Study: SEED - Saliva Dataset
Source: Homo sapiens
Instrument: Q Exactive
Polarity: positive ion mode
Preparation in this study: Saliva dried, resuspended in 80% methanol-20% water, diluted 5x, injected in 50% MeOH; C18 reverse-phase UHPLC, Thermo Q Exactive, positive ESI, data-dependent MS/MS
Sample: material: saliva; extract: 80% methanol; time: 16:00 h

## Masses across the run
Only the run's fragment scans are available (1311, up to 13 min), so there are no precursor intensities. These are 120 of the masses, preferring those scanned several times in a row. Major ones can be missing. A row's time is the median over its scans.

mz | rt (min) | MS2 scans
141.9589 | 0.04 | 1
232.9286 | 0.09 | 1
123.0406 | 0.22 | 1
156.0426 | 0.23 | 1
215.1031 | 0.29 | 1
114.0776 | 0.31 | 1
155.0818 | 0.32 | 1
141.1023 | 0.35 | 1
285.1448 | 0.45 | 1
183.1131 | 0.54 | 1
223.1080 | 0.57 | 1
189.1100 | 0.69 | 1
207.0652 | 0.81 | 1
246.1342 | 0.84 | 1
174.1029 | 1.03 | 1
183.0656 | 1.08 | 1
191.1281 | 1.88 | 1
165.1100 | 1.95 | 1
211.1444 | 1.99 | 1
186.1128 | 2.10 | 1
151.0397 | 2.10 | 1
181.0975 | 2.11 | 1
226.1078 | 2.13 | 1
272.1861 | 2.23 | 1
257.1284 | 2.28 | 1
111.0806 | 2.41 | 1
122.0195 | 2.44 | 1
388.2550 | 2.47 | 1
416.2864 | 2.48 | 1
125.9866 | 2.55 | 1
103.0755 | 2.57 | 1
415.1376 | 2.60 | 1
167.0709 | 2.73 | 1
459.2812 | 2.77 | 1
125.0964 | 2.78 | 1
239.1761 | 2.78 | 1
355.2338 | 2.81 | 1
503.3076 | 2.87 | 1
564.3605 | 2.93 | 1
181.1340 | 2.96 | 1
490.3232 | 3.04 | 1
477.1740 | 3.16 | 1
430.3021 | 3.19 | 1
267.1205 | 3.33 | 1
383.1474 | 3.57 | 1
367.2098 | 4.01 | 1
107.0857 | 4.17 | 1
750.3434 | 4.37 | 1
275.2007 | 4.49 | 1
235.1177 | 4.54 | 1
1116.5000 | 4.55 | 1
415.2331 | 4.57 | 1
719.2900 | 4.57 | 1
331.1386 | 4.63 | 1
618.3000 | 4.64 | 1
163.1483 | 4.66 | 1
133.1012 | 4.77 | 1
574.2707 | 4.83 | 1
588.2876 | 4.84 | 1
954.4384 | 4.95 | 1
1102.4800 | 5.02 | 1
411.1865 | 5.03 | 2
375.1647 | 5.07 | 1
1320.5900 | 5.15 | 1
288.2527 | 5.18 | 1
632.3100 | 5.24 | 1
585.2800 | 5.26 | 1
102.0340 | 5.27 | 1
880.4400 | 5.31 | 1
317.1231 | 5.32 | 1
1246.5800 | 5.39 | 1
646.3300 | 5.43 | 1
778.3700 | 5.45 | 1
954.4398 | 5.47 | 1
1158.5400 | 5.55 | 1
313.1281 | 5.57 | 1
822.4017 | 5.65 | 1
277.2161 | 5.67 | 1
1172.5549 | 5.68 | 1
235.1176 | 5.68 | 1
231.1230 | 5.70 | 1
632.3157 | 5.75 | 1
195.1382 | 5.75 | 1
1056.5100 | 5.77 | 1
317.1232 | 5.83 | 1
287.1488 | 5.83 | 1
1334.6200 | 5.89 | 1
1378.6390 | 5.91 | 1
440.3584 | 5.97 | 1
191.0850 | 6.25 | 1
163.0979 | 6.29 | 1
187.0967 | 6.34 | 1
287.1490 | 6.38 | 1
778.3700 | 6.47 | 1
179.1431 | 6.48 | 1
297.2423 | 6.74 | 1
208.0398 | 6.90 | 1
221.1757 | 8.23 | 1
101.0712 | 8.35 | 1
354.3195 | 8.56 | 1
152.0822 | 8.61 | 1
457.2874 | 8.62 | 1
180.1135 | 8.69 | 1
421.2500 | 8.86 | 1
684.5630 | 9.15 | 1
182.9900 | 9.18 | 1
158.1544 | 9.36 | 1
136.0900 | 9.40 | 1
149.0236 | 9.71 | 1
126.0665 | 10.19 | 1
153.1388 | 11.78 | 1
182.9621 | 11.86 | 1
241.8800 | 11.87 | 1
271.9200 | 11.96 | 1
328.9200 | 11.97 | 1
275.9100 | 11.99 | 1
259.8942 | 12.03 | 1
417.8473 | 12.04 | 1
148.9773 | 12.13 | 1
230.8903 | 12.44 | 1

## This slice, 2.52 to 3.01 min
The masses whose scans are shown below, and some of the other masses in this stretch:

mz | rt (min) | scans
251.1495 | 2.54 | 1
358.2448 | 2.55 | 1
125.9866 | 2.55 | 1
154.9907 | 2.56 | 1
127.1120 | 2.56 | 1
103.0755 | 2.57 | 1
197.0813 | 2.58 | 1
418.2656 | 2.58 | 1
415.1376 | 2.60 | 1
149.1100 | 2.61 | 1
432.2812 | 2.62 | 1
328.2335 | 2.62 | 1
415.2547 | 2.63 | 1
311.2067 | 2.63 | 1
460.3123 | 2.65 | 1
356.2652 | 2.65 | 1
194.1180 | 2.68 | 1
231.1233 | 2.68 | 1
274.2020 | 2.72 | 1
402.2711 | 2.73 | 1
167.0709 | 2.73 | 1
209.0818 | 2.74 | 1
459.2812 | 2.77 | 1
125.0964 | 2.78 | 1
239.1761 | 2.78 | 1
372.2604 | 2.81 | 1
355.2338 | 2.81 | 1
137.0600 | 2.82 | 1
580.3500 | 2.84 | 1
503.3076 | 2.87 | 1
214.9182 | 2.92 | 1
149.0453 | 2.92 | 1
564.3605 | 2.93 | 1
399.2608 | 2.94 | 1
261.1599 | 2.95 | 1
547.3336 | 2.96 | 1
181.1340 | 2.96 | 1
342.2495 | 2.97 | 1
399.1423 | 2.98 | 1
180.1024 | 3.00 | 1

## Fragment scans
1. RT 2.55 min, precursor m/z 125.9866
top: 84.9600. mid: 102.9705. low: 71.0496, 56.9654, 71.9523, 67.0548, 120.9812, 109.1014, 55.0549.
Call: Probably not a sample metabolite as such: calcium adduct ion, CaC3H4NO2+.

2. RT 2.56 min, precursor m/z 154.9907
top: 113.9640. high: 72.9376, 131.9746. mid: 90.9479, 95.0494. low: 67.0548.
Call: Likely inorganic or metal-containing ion.

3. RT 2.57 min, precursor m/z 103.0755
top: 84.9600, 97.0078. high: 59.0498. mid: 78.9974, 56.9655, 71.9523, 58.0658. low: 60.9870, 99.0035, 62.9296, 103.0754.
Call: Composition C5H11O2+; not identified further. Much of the strong signal is not assigned to this ion.

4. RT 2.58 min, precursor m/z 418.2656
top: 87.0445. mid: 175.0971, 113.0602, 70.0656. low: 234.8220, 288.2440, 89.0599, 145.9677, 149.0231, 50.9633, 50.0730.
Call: Likely formula C17H36O10 ([M+NH4]+, ion C17H40NO10+). A better scan would help confirm this.
Candidates for C17H36O10 [M+NH4]+, with the chance of each:
  COC(O)COCCOCCOCCOCCOCCOCCOCCO 0.12
  other 0.88
Peaks:
  87.0445: C4H7O2+
  89.0599: C4H9O2+
  113.0602: C6H9O2+
  149.0231: C8H5O3+
  175.0971: C8H15O4+

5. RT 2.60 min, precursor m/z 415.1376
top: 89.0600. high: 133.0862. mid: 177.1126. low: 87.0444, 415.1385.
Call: Candidate ion formulas, none certain: C20H24NaO8+ 0.33; C22H23O8+ 0.29. By mass alone: 89.0600 C4H9O2+. Commonly read as 89.0600 (polyethylene glycol unit), though other structures fit.

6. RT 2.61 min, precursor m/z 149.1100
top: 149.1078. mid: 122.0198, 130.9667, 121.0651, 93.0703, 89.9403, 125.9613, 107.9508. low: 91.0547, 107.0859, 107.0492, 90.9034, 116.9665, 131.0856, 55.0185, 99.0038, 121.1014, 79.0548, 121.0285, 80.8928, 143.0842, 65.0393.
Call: By mass alone: 65.0393 C5H5+.

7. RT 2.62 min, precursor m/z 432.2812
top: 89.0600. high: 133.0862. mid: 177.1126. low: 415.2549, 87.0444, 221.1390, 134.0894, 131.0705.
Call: Likely Nonaethylene glycol, OCCOCCOCCOCCOCCOCCOCCOCCOCCO (C18H38O10, [M+NH4]+). Likely class: Organooxygen compounds.
Candidates for C18H38O10 [M+NH4]+, with the chance of each:
  Nonaethylene glycol, OCCOCCOCCOCCOCCOCCOCCOCCOCCO 0.88
  other 0.12
Peaks:
  87.0444: C4H7O2+
  89.0600: C4H9O2+ from *CCOCCO
  133.0862: C6H13O3+ from *CCOCCOCCO
  177.1126: C8H17O4+ from *CCOCCOCCOCCO
  415.2549: C18H39O10+ loss of NH3

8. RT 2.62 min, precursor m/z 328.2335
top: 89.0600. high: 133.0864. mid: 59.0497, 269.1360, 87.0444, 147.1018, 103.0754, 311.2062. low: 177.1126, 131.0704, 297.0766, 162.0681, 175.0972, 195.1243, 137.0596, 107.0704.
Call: [M+NH4]+ of C14H30O7; best candidate, uncertain: COCCOCCOCCOCCOCCOCCOC. Likely class: Organooxygen compounds.
Candidates for C14H30O7 [M+NH4]+, with the chance of each:
  COCCOCCOCCOCCOCCOCCOC 0.58
  other 0.42
Peaks:
  59.0497: C3H7O+
  87.0444: C4H7O2+
  89.0600: C4H9O2+
  103.0754: C5H11O2+
  131.0704: C6H11O3+
  133.0864: C6H13O3+
  147.1018: C7H15O3+
  177.1126: C8H17O4+
  311.2062: C14H31O7+ loss of NH3

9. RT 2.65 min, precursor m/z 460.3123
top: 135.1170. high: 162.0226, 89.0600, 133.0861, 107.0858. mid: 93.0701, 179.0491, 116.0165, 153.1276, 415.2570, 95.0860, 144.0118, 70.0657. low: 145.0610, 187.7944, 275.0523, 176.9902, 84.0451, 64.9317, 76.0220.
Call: Likely formula C20H42O10 ([M+NH4]+, ion C20H46NO10+). A better scan would help confirm this.
Candidates for C20H42O10 [M+NH4]+, with the chance of each:
  PEG-10EO, CCOCCOCCOCCOCCOCCOCCOCCOCCOCCO 0.29
  OCCOCCOCCOCCOCCCCOCCOCCOCCOCCO 0.22
  other 0.49
Peaks:
  89.0600: C4H9O2+
  93.0701: C7H9+
  95.0860: C7H11+
  107.0858: C8H11+
  133.0861: C6H13O3+
  135.1170: C10H15+
  153.1276: C10H17O+
  415.2570: C18H39O10+ loss of C2H7N

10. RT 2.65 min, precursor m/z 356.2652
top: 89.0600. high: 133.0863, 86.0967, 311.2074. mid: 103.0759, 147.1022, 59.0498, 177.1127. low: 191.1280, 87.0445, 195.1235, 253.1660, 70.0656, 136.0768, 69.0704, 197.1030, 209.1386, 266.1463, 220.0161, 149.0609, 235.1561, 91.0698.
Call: Tentative composition C16H38NO7+. Likely class: Organooxygen compounds.
Peaks:
  59.0498: C3H7O+
  87.0445: C4H7O2+
  89.0600: C4H9O2+
  103.0759: C5H11O2+
  133.0863: C6H13O3+
  147.1022: C7H15O3+
  177.1127: C8H17O4+
  191.1280: C9H19O4+
  195.1235: C8H19O5+
  311.2074: C14H31O7+ loss of C2H7N

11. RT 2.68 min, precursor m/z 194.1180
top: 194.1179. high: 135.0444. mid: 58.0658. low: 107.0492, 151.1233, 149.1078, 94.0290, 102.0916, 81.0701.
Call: [M]+ of C11H16NO2; best candidate, uncertain: (4-carboxyphenyl)methyl-trimethylazanium, C[N+](C)(C)Cc1ccc(C(=O)O)cc1.
Candidates for C11H16NO2 [M]+, with the chance of each:
  (4-carboxyphenyl)methyl-trimethylazanium, C[N+](C)(C)Cc1ccc(C(=O)O)cc1 0.56
  (3-carboxyphenyl)methyl-trimethylazanium, C[N+](C)(C)Cc1cccc(C(=O)O)c1 0.06
  other 0.38
Peaks:
  58.0658: C3H8N+
  107.0492: C7H7O+ loss of C4H9NO
  135.0444: C8H7O2+ loss of C3H9N
  194.1179: C11H16NO2+ (precursor)

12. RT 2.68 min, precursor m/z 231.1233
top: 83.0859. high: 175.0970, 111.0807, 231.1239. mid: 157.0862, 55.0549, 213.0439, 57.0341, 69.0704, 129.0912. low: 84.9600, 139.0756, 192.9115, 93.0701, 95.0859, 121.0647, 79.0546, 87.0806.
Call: Likely formula C11H18O5 ([M+H]+, ion C11H19O5+).
Candidates for C11H18O5 [M+H]+, with the chance of each:
  8-(oxiran-2-ylmethoxy)-8-oxooctanoic acid, O=C(O)CCCCCCC(=O)OCC1CO1 0.29
  other 0.71
Peaks:
  55.0549: C4H7+
  57.0341: C3H5O+
  69.0704: C5H9+
  83.0859: C6H11+
  93.0701: C7H9+
  95.0859: C7H11+
  111.0807: C7H11O+
  129.0912: C7H13O2+
  139.0756: C8H11O2+ loss of C3H8O3
  157.0862: C8H13O3+ loss of C3H6O2
  175.0970: C8H15O4+ loss of C3H4O
  231.1239: C11H19O5+ (precursor)

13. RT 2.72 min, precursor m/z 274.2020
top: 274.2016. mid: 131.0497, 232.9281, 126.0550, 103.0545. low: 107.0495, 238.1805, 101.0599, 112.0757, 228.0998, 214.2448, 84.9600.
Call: Likely formula C14H27NO4 ([M+H]+, ion C14H28NO4+). A better scan would help confirm this.
Candidates for C14H27NO4 [M+H]+, with the chance of each:
  O=C(O)CCCCCCCCNCCCCC(=O)O (in silico) 0.16
  other 0.84
Peaks:
  101.0599: C5H9O2+
  103.0545: C8H7+
  107.0495: C7H7O+
  112.0757: C6H10NO+
  126.0550: C6H8NO2+
  131.0497: C9H7O+
  238.1805: C14H24NO2+ loss of 2 H2O
  274.2016: C14H28NO4+ (precursor)

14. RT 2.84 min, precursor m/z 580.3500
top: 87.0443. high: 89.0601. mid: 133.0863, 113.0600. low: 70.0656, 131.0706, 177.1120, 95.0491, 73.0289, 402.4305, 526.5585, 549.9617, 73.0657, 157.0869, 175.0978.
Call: Candidate ion formulas, none certain: C31H50NO9+ 0.59. Assuming C31H50NO9+: assigned product ions: 131.0706 C6H11O3+, 113.0600 C6H9O2+, 95.0491 C6H7O+, 87.0443 C4H7O2+.

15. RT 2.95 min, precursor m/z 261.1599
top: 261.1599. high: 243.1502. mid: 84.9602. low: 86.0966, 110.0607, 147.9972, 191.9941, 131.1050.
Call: Tentative composition C15H21N2O2+.
Peaks:
  86.0966: C5H12N+
  110.0607: C6H8NO+
  243.1502: C15H19N2O+ loss of H2O
  261.1599: C15H21N2O2+ (precursor)

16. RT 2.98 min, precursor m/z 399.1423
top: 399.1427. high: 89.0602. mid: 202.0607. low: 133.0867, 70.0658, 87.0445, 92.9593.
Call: By mass alone: 133.0867 C6H13O3+, 89.0602 C4H9O2+, 87.0445 C4H7O2+, 70.0658 C4H8N+. Commonly read as 133.0867 (polyethylene glycol unit), 89.0602 (polyethylene glycol unit), though other structures fit.

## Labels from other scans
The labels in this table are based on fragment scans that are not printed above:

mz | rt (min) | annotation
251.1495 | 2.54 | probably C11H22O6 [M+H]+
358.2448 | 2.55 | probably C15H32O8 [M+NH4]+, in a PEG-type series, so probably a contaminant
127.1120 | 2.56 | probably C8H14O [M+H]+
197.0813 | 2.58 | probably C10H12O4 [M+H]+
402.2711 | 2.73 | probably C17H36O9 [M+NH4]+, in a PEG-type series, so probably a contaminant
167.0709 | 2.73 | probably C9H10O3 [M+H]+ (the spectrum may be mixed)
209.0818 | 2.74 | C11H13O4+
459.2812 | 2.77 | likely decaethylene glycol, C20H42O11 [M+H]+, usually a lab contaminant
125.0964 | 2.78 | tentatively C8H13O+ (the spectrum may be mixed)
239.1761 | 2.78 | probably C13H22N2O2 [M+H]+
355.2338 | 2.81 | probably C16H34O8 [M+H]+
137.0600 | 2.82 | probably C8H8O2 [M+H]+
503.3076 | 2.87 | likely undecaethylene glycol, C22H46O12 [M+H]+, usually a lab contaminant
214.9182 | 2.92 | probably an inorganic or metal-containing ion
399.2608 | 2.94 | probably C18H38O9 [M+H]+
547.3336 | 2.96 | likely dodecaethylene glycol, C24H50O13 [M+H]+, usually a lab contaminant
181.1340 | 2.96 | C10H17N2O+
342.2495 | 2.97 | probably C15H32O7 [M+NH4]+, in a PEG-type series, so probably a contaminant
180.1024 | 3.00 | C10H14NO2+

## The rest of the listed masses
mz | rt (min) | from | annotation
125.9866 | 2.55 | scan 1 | probably a calcium adduct ion
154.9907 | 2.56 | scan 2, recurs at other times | probably an inorganic or metal-containing ion (perhaps background, or a peak's tail)
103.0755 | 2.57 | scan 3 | probably C5H11O2+ (the spectrum may be mixed)
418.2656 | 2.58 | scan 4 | probably C17H36O10 [M+NH4]+
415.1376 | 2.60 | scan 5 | no label
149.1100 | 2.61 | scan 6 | no label
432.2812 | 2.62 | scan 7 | likely Nonaethylene glycol, C18H38O10 [M+NH4]+, usually a lab contaminant
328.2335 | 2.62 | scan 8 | tentatively COCCOCCOCCOCCOCCOCCOC, C14H30O7 [M+NH4]+, usually a lab contaminant
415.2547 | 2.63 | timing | probably [M+H]+ of the molecule that gives 432.2812 (likely Nonaethylene glycol), usually a lab contaminant
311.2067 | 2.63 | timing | probably [M+H]+ of the molecule that gives 328.2335 (tentatively COCCOCCOCCOCCOCCOCCOC), usually a lab contaminant
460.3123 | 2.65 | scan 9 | probably C20H42O10 [M+NH4]+
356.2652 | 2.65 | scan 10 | tentatively C16H38NO7+
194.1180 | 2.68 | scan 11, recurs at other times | tentatively (4-carboxyphenyl)methyl-trimethylazanium, C11H16NO2 [M]+, usually a lab contaminant (perhaps background, or a peak's tail)
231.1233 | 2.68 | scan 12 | probably C11H18O5 [M+H]+
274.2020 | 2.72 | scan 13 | probably C14H27NO4 [M+H]+
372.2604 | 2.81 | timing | probably [M+NH4]+ of the molecule that gives 355.2338 (C16H34O8)
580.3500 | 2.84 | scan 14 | no label
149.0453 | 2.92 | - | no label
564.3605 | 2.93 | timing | probably [M+NH4]+ of the molecule that gives 547.3336 (likely dodecaethylene glycol), usually a lab contaminant
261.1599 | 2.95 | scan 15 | tentatively C15H21N2O2+
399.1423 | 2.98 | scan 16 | no label

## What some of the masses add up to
- At 2.62 min, 2 masses probably come from one molecule, likely Nonaethylene glycol (C18H38O10), usually a lab contaminant: 432.2812 [M+NH4]+ and 415.2547 [M+H]+.
- At 2.62 min, 2 masses probably come from one molecule, tentatively COCCOCCOCCOCCOCCOCCOC (C14H30O7), usually a lab contaminant: 328.2335 [M+NH4]+ and 311.2067 [M+H]+.
- At 2.81 min, 2 masses probably come from one molecule, C16H34O8: 355.2338 [M+H]+ and 372.2604 [M+NH4]+.
- At 2.96 min, 2 masses probably come from one molecule, likely dodecaethylene glycol (C24H50O13), usually a lab contaminant: 547.3336 [M+H]+ and 564.3605 [M+NH4]+.